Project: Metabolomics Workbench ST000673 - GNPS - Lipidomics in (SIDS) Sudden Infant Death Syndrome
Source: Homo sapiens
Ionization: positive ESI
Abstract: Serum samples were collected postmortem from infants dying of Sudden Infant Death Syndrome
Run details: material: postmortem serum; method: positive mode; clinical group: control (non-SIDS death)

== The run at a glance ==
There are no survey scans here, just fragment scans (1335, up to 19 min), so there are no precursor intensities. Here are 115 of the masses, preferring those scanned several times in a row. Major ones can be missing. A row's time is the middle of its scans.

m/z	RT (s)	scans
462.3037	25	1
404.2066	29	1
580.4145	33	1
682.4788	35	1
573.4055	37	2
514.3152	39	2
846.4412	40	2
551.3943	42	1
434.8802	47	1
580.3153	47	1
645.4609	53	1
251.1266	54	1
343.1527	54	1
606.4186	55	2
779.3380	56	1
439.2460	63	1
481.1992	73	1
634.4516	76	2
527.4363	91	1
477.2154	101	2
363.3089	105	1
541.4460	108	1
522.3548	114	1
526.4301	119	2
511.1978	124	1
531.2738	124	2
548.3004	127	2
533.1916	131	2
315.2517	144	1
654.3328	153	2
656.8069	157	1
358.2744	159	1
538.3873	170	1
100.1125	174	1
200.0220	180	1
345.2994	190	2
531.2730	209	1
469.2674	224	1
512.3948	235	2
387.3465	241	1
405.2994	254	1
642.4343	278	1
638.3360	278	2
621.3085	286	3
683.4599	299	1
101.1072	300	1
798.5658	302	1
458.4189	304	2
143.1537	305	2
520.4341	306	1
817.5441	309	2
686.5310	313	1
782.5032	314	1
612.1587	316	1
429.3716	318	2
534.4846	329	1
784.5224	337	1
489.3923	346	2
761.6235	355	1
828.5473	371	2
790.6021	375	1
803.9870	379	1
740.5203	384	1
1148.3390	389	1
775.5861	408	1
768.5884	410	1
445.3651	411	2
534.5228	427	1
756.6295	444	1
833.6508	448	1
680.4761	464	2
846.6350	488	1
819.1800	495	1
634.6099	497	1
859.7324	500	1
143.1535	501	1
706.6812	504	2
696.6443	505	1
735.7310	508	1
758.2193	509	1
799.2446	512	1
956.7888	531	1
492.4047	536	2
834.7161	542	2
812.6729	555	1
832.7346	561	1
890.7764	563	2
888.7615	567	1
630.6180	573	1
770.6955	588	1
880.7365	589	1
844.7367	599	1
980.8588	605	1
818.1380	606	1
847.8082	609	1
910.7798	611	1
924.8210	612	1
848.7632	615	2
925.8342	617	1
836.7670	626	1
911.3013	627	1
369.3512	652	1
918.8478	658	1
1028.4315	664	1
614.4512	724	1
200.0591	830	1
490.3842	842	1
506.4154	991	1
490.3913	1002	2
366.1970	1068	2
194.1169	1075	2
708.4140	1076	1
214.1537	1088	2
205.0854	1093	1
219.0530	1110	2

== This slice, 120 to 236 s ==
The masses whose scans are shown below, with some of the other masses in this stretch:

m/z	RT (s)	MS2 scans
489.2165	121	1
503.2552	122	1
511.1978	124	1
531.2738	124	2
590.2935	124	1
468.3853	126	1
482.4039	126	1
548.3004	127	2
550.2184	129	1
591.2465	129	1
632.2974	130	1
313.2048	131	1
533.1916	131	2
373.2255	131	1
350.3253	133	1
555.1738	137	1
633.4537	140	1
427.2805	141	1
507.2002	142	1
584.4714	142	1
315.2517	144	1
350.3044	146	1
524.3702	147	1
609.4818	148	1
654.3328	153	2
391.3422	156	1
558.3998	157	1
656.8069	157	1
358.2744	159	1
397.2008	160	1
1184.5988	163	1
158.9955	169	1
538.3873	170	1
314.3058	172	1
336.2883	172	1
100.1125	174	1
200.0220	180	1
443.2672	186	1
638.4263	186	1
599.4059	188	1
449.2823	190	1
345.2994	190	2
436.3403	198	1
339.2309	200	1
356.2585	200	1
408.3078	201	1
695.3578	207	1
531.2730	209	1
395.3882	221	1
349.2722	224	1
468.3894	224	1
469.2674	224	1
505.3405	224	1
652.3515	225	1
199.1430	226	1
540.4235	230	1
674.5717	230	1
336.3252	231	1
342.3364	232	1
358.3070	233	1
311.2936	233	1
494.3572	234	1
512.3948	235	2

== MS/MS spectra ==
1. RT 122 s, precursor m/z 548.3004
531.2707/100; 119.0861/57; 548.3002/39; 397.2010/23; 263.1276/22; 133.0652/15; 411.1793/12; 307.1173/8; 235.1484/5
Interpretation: Likely formula C33H38O6 ([M+NH4]+, ion C33H42NO6+). Estimated probability 0.90.
Annotated peaks:
- 548.3002 C33H42NO6+ precursor
- 411.1793 C24H27O6+
- 397.2010 C24H29O5+
- 307.1173 C16H19O6+
- 263.1276 C15H19O4+
- 235.1484 C18H19+
- 133.0652 C9H9O+
- 119.0861 C9H11+

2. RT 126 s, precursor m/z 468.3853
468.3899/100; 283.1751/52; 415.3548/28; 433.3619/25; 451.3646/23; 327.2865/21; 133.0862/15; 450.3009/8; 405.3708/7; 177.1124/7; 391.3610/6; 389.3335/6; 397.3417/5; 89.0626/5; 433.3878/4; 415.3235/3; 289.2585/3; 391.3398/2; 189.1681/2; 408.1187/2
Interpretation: Ion formula probably C24H54NO7+. This scan alone may not settle the call.

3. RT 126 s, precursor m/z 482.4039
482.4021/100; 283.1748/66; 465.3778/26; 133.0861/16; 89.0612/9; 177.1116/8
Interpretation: Likely formula C25H52O7 ([M+NH4]+, ion C25H56NO7+). Estimated probability 0.94.
Annotated peaks:
- 482.4021 C25H56NO7+ precursor
- 465.3778 C25H53O7+ (NH3 lost)
- 283.1748 C12H27O7+
Structure candidates for C25H52O7 [M+NH4]+, most likely first:
- CCCCCCCCCCCCCOCCOCCOCCOCCOCCOCCO, p=22%
- CCCCCCCCCCCC(C)OCCOCCOCCOCCOCCOCCO (in silico), p=10%
- other, p=68%

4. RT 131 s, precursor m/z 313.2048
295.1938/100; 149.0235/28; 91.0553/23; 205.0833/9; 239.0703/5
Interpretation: Precursor loses H2O to 295.1938. Tentative formulas, best first: C15H29N4OS+ 0.47.

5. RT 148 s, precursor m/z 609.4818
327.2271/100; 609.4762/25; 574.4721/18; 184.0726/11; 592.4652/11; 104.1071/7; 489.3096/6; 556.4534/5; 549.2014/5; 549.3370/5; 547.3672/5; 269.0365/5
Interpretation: By mass alone: 104.1071 C5H14NO+. Tentative formulas, best first: C35H65N2O6+ 0.09.

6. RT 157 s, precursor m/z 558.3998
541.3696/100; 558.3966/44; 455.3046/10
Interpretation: Formula only (level 4): C29H53N5O4, [M+Na]+.
Annotated peaks:
- 558.3966 C29H53N5NaO4+ precursor
- 541.3696 C29H50N4NaO4+ (NH3 lost)

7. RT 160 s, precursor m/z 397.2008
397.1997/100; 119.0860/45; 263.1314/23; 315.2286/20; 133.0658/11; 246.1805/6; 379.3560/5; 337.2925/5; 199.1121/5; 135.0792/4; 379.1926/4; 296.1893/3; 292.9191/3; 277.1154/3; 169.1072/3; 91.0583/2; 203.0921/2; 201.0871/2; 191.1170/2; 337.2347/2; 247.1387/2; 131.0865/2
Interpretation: Ion formula probably C24H29O5+. This scan alone may not settle the call.

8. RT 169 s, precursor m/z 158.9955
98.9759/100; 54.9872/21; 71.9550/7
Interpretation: Reads as inorganic or metal-containing ion. Estimated probability 0.80.

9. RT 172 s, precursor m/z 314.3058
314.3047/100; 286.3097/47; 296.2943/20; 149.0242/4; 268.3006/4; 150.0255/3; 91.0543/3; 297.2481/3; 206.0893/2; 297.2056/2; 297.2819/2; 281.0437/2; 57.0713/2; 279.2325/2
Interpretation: Likely formula C19H39NO2 ([M+H]+, ion C19H40NO2+). Estimated probability 0.81.
Annotated peaks:
- 314.3047 C19H40NO2+ precursor
- 296.2943 C19H38NO+ (H2O lost)
- 286.3097 C18H40NO+ (CO lost)
- 268.3006 C18H38N+ (CH2O2 lost)
- 91.0543 C7H7+
Structure candidates for C19H39NO2 [M+H]+, most likely first:
- N-(1-hydroxyoctadecan-2-yl)formamide, CCCCCCCCCCCCCCCCC(CO)NC=O, p=16%
- other, p=84%

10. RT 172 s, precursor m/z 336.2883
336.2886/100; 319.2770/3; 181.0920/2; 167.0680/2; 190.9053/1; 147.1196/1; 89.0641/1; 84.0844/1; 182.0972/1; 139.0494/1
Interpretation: Elutes with scan 9, and the two masses fit one molecule, C19H39NO2, as [M+H]+ there and [M+Na]+ here. So this ion is probably C19H39NNaO2+.

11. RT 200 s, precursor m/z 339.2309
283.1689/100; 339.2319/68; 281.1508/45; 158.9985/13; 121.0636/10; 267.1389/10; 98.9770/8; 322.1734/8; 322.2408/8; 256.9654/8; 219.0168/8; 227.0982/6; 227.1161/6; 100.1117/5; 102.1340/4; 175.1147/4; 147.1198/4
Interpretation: Composition C23H31O2+; not identified further. This ion alone may not settle the call. Estimated probability 0.94.
Annotated peaks:
- 339.2319 C23H31O2+ precursor
- 283.1689 C19H23O2+ (C4H8 lost)
- 267.1389 C18H19O2+ (C5H12 lost)

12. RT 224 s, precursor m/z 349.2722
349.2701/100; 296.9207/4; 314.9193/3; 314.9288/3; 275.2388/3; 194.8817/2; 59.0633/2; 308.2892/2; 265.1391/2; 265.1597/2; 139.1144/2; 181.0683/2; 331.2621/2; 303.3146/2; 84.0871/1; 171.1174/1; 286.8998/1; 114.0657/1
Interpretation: Precursor loses H2O to 331.2621. By mass alone: 114.0657 C4H8N3O+.

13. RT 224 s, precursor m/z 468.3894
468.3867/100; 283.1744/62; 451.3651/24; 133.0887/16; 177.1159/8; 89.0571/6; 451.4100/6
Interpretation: Composition C24H54NO7+; not identified further. Estimated probability 1.00.
Annotated peaks:
- 468.3867 C24H54NO7+ precursor
- 451.3651 C24H51O7+ (NH3 lost)
- 283.1744 C12H27O7+

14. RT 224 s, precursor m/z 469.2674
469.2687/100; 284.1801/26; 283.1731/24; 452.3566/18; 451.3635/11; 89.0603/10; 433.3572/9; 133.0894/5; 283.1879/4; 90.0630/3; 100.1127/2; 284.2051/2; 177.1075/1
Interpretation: By mass alone: 100.1127 C6H14N+, 89.0603 C4H9O2+. Possible markers: 89.0603 (polyethylene glycol unit).

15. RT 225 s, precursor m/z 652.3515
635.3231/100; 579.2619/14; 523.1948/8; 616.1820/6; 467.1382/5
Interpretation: Ion formula probably C34H56NO7P2+. Estimated probability 0.57.
Annotated peaks:
- 635.3231 C34H53O7P2+ (NH3 lost)
- 579.2619 C30H45O7P2+ (C4H11N lost)
- 467.1382 C22H29O7P2+

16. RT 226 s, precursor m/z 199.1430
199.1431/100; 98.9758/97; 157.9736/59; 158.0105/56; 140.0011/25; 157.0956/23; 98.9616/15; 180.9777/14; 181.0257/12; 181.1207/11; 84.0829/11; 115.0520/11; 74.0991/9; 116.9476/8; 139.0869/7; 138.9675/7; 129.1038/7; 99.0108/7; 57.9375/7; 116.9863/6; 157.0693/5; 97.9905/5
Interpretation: Precursor loses C3H6 to 157.0956. By mass alone: 139.0869 C7H11N2O+.

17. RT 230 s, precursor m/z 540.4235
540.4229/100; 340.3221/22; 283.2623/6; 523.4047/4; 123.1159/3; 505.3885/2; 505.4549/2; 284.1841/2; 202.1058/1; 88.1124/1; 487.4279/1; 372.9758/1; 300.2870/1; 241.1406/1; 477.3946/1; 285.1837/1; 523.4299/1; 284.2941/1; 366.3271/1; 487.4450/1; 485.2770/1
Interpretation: Ion formula probably C31H58NO6+. Estimated probability 0.58.
Annotated peaks:
- 540.4229 C31H58NO6+ precursor
- 505.3885 C31H53O5+ (H2O + NH3 lost)
- 477.3946 C30H53O4+ (CH5NO2 lost)
- 340.3221 C21H42NO2+
- 285.1837 C19H25O2+
- 284.2941 C18H38NO+
- 284.1841 C15H26NO4+
- 283.2623 C18H35O2+
- 123.1159 C9H15+
- 88.1124 C5H14N+

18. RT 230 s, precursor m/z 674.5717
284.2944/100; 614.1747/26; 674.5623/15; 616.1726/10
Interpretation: Tentative formulas, best first: C42H76NO5+ 0.15.

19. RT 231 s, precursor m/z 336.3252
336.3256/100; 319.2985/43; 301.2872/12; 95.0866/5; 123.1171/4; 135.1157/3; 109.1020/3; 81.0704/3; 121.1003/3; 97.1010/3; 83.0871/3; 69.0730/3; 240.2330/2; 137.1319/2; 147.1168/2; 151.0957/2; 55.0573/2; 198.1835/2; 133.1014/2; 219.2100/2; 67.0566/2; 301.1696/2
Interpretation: Composition C22H42NO+; not identified further. Estimated probability 0.99.
Annotated peaks:
- 336.3256 C22H42NO+ precursor
- 319.2985 C22H39O+ (NH3 lost)
- 301.2872 C22H37+ (H2O + NH3 lost)
- 240.2330 C15H30NO+ (C7H12 lost)
- 219.2100 C16H27+
- 147.1168 C11H15+
- 137.1319 C10H17+
- 133.1014 C10H13+
- 123.1171 C9H15+
- 121.1003 C9H13+
- 109.1020 C8H13+
- 97.1010 C7H13+
- 81.0704 C6H9+

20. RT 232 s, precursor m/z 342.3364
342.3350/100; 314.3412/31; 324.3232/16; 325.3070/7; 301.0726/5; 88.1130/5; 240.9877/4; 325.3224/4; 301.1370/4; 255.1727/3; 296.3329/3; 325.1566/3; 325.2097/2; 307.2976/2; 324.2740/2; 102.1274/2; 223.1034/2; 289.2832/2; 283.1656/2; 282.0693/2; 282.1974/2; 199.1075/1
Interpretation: Ion formula probably C21H44NO2+.

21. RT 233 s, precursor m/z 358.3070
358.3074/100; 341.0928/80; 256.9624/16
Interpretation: Composition C22H41NNaO+; not identified further. This ion alone may not settle the call.

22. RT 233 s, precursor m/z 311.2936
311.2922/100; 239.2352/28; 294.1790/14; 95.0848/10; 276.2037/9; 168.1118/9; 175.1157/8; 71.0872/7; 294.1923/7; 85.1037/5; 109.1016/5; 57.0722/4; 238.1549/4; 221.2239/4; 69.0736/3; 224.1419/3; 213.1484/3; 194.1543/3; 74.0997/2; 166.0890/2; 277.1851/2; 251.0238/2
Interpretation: Ion formula probably C20H39O2+.

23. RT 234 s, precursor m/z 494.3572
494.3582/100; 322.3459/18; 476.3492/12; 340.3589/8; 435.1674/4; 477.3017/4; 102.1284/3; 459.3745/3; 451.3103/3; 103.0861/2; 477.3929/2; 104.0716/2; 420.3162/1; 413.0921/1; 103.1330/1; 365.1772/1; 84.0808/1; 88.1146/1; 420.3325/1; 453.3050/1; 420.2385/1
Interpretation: A weak lead: LPE O-20:1, C25H52NO6P, [M+H]+. This scan alone may not settle the call. Estimated probability 0.60.
Annotated peaks:
- 494.3582 C25H53NO6P+ precursor
- 476.3492 C25H51NO5P+ (H2O lost)
- 340.3589 C22H46NO+
- 322.3459 C22H44N+
- 102.1284 C6H16N+
- 84.0808 C5H10N+

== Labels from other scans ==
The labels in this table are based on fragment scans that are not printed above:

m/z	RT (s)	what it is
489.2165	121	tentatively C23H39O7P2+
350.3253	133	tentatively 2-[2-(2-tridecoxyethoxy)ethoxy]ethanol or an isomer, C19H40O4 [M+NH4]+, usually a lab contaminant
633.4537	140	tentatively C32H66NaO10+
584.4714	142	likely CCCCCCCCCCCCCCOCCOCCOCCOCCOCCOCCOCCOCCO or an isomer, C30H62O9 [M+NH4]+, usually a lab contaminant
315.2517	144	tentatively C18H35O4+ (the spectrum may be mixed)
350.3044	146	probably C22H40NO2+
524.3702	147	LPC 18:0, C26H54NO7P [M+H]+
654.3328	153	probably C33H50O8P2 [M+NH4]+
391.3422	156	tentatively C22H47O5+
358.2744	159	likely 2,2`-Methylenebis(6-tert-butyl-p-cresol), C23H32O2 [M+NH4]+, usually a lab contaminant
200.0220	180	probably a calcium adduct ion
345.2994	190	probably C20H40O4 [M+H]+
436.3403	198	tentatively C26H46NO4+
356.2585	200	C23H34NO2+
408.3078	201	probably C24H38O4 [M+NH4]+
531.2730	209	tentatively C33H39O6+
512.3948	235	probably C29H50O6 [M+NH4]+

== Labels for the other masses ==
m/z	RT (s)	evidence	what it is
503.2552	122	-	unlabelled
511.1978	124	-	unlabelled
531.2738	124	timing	probably [M+H]+ of the molecule that gives 548.3004 (C33H38O6)
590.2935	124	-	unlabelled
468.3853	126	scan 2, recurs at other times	tentatively C24H54NO7+ (perhaps background, or a peak's tail)
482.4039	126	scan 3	probably C25H52O7 [M+NH4]+
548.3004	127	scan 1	probably C33H38O6 [M+NH4]+
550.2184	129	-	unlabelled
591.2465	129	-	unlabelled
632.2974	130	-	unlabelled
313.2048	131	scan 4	unlabelled
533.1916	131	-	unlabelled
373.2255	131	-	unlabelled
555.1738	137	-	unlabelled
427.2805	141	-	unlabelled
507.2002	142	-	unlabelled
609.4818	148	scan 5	unlabelled
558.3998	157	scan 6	probably C29H53N5O4 [M+Na]+
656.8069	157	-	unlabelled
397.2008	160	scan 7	tentatively C24H29O5+
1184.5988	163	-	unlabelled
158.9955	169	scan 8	probably an inorganic or metal-containing ion
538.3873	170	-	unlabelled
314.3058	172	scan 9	probably C19H39NO2 [M+H]+
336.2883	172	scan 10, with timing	probably [M+Na]+ of the molecule that gives 314.3058 (C19H39NO2)
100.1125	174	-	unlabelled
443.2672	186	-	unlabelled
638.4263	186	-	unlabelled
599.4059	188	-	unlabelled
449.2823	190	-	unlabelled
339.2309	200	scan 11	probably C23H31O2+
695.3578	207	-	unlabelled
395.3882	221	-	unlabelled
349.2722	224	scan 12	unlabelled
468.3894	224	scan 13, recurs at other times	C24H54NO7+ (perhaps background, or a peak's tail)
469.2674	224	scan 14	unlabelled
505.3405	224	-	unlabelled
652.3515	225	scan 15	tentatively C34H56NO7P2+
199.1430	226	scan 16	unlabelled
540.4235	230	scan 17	tentatively C31H58NO6+
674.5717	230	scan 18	unlabelled
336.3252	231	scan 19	C22H42NO+
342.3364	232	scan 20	tentatively C21H44NO2+
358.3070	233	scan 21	probably C22H41NNaO+
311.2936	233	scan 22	tentatively C20H39O2+
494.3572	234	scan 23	tentatively LPE O-20:1, C25H52NO6P [M+H]+

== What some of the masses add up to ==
- At 127 s, 2 masses probably come from one molecule, C33H38O6: 548.3004 [M+NH4]+ and 531.2738 [M+H]+.
- At 172 s, 2 masses probably come from one molecule, C19H39NO2: 314.3058 [M+H]+ and 336.2883 [M+Na]+.